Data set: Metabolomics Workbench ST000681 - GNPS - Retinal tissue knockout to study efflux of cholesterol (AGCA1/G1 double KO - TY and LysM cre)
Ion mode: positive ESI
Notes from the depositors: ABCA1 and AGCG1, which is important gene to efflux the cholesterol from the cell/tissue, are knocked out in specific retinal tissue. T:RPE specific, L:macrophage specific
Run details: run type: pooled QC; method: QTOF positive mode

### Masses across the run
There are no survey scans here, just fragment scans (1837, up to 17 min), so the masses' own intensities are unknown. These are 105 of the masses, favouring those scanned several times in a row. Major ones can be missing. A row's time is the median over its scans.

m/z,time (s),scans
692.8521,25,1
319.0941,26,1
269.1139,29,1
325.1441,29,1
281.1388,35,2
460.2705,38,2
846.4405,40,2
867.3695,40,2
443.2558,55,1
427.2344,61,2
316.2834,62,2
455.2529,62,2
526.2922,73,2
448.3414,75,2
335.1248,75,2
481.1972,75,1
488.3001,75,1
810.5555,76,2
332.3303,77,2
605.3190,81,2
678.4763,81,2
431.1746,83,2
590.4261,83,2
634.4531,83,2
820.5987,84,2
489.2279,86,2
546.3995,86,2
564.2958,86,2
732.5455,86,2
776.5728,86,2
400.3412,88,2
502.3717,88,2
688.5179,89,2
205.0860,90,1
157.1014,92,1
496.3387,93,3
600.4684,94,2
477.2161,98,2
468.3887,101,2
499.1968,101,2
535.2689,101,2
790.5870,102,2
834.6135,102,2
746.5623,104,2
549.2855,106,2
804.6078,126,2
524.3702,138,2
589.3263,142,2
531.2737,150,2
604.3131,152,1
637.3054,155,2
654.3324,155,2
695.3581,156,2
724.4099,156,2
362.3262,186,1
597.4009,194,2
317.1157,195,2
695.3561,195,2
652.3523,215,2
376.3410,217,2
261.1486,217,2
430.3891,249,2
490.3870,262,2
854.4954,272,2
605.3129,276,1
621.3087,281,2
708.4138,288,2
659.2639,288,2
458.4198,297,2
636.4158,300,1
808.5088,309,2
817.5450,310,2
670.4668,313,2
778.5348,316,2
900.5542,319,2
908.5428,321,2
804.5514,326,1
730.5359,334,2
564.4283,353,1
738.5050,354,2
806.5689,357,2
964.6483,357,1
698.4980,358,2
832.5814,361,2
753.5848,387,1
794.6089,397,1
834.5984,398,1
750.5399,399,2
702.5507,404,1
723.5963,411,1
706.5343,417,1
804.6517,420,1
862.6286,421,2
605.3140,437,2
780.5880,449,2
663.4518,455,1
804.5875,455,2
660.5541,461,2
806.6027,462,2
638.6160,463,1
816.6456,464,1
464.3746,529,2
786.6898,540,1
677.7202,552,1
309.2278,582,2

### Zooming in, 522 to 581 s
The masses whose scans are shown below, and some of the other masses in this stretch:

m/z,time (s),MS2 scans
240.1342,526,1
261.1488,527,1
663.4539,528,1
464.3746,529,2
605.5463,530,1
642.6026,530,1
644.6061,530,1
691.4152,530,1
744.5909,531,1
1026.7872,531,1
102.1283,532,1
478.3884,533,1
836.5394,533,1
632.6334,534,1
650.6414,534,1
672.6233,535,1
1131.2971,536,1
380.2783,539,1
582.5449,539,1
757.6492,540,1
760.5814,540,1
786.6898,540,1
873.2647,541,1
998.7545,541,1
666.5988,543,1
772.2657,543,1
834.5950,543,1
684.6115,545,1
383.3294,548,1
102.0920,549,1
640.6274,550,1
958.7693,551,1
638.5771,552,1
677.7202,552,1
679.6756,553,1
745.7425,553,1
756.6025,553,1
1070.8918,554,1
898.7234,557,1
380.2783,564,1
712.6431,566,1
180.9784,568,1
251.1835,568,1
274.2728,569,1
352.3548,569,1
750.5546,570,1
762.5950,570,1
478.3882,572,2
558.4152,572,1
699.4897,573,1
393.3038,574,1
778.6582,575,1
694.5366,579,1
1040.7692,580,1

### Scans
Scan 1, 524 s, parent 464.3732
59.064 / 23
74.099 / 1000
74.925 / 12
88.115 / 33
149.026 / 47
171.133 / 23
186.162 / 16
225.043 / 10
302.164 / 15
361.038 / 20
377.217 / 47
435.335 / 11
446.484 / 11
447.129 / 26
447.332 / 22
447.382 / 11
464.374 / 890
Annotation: Tentative composition C28H50NO4+. This scan alone may not settle the call.

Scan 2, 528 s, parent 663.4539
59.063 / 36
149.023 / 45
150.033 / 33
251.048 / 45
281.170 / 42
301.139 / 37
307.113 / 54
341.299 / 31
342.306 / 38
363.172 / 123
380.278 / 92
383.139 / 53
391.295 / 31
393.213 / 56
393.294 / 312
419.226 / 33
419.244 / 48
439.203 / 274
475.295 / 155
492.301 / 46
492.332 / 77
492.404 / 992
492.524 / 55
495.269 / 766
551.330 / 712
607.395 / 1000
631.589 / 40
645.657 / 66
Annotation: Tentatively Tris(2,4-di-tert-butylphenyl)phosphate, CC(C)(C)c1ccc(OP(=O)(Oc2ccc(C(C)(C)C)cc2C(C)(C)C)Oc2ccc(C(C)(C)C)cc2C(C)(C)C)c(C(C)(C)C)c1 or a related isomer (C42H63O4P, [M+H]+). Likely class: Organic phosphoric acids and derivatives.
Peak assignments:
- 307.113 = C23H15O+
- 363.172 = C20H28O4P+
- 383.139 = C22H24O4P+
- 439.203 = C26H32O4P+
- 495.269 = C30H40O4P+
- 551.330 = C34H48O4P+
- 607.395 = C38H56O4P+ loss of C4H8
Structure candidates for C42H63O4P [M+H]+, most likely first:
- 0.22 Tris(2,4-di-tert-butylphenyl)phosphate, CC(C)(C)c1ccc(OP(=O)(Oc2ccc(C(C)(C)C)cc2C(C)(C)C)Oc2ccc(C(C)(C)C)cc2C(C)(C)C)c(C(C)(C)C)c1
- 0.78 not listed

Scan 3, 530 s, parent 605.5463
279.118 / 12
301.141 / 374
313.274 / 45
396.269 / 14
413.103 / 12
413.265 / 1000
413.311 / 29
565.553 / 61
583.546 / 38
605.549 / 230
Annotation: Tentative composition C37H74NaO4+. This ion alone may not settle the call. Some main peaks are unassigned, so the spectrum may be mixed.

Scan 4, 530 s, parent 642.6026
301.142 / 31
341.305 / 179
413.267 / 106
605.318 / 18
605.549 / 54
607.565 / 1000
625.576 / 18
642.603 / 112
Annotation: Tentative composition C39H80NO5+.
Peak assignments:
- 341.305 = C21H41O3+
- 607.565 = C39H75O4+ loss of H2O + NH3
- 642.603 = C39H80NO5+ (precursor)

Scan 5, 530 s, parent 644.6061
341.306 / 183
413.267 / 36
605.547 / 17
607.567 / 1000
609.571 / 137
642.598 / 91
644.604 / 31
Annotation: Likely inorganic or metal-containing ion.

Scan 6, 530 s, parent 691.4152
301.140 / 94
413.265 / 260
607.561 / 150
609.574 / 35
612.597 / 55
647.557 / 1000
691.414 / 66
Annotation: C40H60NaO8+; most likely C40H60O8 as [M+Na]+. No structure assigned. Some main peaks are unassigned, so the spectrum may be mixed.

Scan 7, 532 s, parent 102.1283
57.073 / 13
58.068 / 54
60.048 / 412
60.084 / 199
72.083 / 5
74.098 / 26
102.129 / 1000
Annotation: Tentative composition C6H16N+.

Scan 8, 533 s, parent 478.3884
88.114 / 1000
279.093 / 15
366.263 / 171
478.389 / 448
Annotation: Tentative composition C29H52NO4+. Some main peaks are unassigned, so the spectrum may be mixed.

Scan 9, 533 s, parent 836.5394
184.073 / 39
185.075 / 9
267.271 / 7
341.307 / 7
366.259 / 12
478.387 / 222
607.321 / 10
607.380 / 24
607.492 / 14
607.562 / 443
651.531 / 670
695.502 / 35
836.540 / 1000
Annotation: Level 3: PS 40:6 | C46H78NO10P | [M+H]+. Sum composition; the individual chains are not resolved.
Peak assignments:
- 695.502 = C40H72O7P+
- 836.540 = C46H79NO10P+ (precursor)

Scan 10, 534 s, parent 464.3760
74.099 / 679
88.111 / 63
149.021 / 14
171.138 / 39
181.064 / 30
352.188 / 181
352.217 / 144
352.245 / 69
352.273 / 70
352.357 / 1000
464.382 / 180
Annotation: Tentative composition C25H54NO4S+.

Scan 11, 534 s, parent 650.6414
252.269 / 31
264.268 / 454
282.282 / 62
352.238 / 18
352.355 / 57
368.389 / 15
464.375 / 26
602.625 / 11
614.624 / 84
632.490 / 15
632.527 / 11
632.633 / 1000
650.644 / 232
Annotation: [M+H]+ of Cer 18:1;O2/24:0, C42H83NO3 (rule-based lipid annotation). Double-bond positions are not determined.
Peak assignments:
- 264.268 = C18H34N+
- 614.624 = C42H80NO+ loss of 2 H2O
- 632.633 = C42H82NO2+ loss of H2O
- 650.644 = C42H84NO3+ (precursor)

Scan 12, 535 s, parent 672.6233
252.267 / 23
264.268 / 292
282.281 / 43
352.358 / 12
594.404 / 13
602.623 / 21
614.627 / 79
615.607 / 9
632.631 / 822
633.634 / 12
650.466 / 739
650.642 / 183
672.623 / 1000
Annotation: Comes out with scan 11, and the two masses fit one molecule, C42H83NO3, as [M+H]+ there and [M+Na]+ here. The ion is then C42H83NNaO3+.
Peak assignments:
- 282.281 = C18H36NO+
- 614.627 = C42H80NO+
- 672.623 = C42H83NNaO3+ (precursor)

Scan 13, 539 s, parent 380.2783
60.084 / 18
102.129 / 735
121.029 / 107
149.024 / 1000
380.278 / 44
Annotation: Tentatively Diheptyl phthalate, CCCCCCCOC(=O)c1ccccc1C(=O)OCCCCCCC or a related isomer (C22H34O4, [M+NH4]+).
Peak assignments:
- 121.029 = C7H5O2+
- 149.024 = C8H5O3+
- 380.278 = C22H38NO4+ (precursor)
Structure candidates for C22H34O4 [M+NH4]+, most likely first:
- 0.16 Diheptyl phthalate, CCCCCCCOC(=O)c1ccccc1C(=O)OCCCCCCC
- 0.84 not listed

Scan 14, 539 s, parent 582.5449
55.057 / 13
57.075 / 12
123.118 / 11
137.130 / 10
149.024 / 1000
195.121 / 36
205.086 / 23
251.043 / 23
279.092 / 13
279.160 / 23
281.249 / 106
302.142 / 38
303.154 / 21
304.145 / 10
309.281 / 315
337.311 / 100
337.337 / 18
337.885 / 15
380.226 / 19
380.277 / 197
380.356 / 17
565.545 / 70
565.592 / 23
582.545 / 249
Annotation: C36H72NO4+; most likely C36H68O4 as [M+NH4]+. No structure assigned.

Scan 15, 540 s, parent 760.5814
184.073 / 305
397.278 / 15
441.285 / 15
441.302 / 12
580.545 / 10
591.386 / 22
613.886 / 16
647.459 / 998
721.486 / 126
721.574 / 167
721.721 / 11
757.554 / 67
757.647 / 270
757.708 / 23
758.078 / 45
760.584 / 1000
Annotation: Composition C42H83NO8P+; not identified further. This scan alone may not settle the call.

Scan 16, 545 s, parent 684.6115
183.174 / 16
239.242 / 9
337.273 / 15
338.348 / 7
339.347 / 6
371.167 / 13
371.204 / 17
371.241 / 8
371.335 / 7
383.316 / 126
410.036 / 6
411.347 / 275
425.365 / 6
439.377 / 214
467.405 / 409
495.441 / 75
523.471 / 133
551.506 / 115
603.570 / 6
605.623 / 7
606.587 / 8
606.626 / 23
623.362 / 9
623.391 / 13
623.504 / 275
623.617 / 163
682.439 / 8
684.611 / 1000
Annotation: triacylglycerol; TG 38:0; C41H78O6; [M+NH4]+.
Peak assignments:
- 383.316 = C23H43O4+
- 411.347 = C25H47O4+
- 439.377 = C27H51O4+
- 495.441 = C31H59O4+
- 523.471 = C33H63O4+
- 551.506 = C35H67O4+
- 684.611 = C41H82NO6+ (precursor)

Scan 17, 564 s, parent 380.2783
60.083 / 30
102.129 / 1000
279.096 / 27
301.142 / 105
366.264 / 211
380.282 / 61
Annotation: Candidate ion formulas, none certain: C22H38NO4+, score 0.69. The first would be C22H37NO4 as [M+H]+. Under C22H38NO4+: assigned product ions: 366.264 C21H36NO4+, 102.129 C6H16N+.

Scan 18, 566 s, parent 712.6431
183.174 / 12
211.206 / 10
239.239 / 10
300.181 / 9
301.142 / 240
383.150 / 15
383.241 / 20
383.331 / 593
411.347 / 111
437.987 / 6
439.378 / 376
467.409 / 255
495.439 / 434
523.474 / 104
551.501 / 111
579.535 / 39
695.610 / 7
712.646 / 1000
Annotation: Level 3: TG 40:0 | C43H82O6 | [M+NH4]+.
Peak assignments:
- 383.331 = C27H43O+
- 411.347 = C25H47O4+
- 439.378 = C27H51O4+
- 467.409 = C29H55O4+
- 495.439 = C31H59O4+
- 523.474 = C33H63O4+
- 551.501 = C35H67O4+
- 579.535 = C37H71O4+
- 712.646 = C43H86NO6+ (precursor)

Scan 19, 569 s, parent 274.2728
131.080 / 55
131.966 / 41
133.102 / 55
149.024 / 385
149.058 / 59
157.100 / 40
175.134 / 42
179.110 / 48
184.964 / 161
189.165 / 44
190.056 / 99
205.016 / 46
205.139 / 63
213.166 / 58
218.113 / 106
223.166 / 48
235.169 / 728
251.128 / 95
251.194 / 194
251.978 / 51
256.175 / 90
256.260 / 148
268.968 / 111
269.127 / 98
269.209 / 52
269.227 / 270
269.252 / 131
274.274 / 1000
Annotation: Tentative composition C16H36NO2+. Some main peaks are unassigned, so the spectrum may be mixed.

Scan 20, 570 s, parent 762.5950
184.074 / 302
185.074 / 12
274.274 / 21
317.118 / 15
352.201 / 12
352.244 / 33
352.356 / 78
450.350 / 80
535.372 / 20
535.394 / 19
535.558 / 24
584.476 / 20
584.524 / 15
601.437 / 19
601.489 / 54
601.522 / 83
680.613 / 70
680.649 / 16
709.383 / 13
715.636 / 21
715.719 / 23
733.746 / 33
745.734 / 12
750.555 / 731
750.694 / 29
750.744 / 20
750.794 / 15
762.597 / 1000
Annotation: Tentative composition C42H85NO8P+. This scan alone may not settle the call.

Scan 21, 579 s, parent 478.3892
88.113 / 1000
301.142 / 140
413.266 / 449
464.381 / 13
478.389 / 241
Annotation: Tentative composition C29H52NO4+. This scan alone may not settle the call.

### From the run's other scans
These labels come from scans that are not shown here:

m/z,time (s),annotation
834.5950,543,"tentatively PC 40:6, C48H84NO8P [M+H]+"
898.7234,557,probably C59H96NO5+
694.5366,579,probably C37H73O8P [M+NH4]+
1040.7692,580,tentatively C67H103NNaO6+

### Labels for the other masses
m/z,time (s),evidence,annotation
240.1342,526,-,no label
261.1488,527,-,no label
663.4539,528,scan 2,"tentatively Tris(2,4-di-tert-butylphenyl)phosphate or an isomer, C42H63O4P [M+H]+, usually a lab contaminant"
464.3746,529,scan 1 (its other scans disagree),tentatively C28H50NO4+
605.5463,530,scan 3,tentatively C37H74NaO4+ (the spectrum may be mixed)
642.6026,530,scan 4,tentatively C39H80NO5+
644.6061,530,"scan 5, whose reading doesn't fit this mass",no label
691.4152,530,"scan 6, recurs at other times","probably C40H60O8 [M+Na]+ (the spectrum may be mixed) (perhaps background, or a peak's tail)"
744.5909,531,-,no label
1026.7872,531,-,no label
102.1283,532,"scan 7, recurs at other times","tentatively C6H16N+ (perhaps background, or a peak's tail)"
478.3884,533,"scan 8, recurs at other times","tentatively C29H52NO4+ (the spectrum may be mixed) (perhaps background, or a peak's tail)"
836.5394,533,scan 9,"PS 40:6, C46H78NO10P [M+H]+"
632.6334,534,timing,probably [M+H-H2O]+ of the molecule that gives 650.6414 (Cer 18:1;O2/24:0)
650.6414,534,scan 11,"Cer 18:1;O2/24:0, C42H83NO3 [M+H]+"
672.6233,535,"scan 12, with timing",probably [M+Na]+ of the molecule that gives 650.6414 (Cer 18:1;O2/24:0)
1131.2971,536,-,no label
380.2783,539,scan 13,"tentatively Diheptyl phthalate or an isomer, C22H34O4 [M+NH4]+, usually a lab contaminant"
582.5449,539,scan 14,probably C36H68O4 [M+NH4]+
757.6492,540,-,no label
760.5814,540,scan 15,probably C42H83NO8P+
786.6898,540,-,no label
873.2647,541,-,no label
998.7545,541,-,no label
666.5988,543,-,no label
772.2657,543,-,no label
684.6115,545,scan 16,"TG 38:0, C41H78O6 [M+NH4]+"
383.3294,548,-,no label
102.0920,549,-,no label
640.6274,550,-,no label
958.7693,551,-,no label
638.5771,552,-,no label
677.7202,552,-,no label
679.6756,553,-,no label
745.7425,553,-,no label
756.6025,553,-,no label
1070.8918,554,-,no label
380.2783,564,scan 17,no label
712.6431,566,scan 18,"TG 40:0, C43H82O6 [M+NH4]+"
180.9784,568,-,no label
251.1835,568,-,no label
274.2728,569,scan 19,tentatively C16H36NO2+ (the spectrum may be mixed)
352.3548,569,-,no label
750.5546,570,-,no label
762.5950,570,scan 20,tentatively C42H85NO8P+
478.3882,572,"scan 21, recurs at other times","tentatively C29H52NO4+ (perhaps background, or a peak's tail)"
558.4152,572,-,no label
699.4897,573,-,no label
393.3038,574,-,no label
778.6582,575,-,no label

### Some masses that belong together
- At 534 s, 3 masses probably come from one molecule, Cer 18:1;O2/24:0 (C42H83NO3): 650.6414 [M+H]+, 672.6233 [M+Na]+ and 632.6334 [M+H-H2O]+.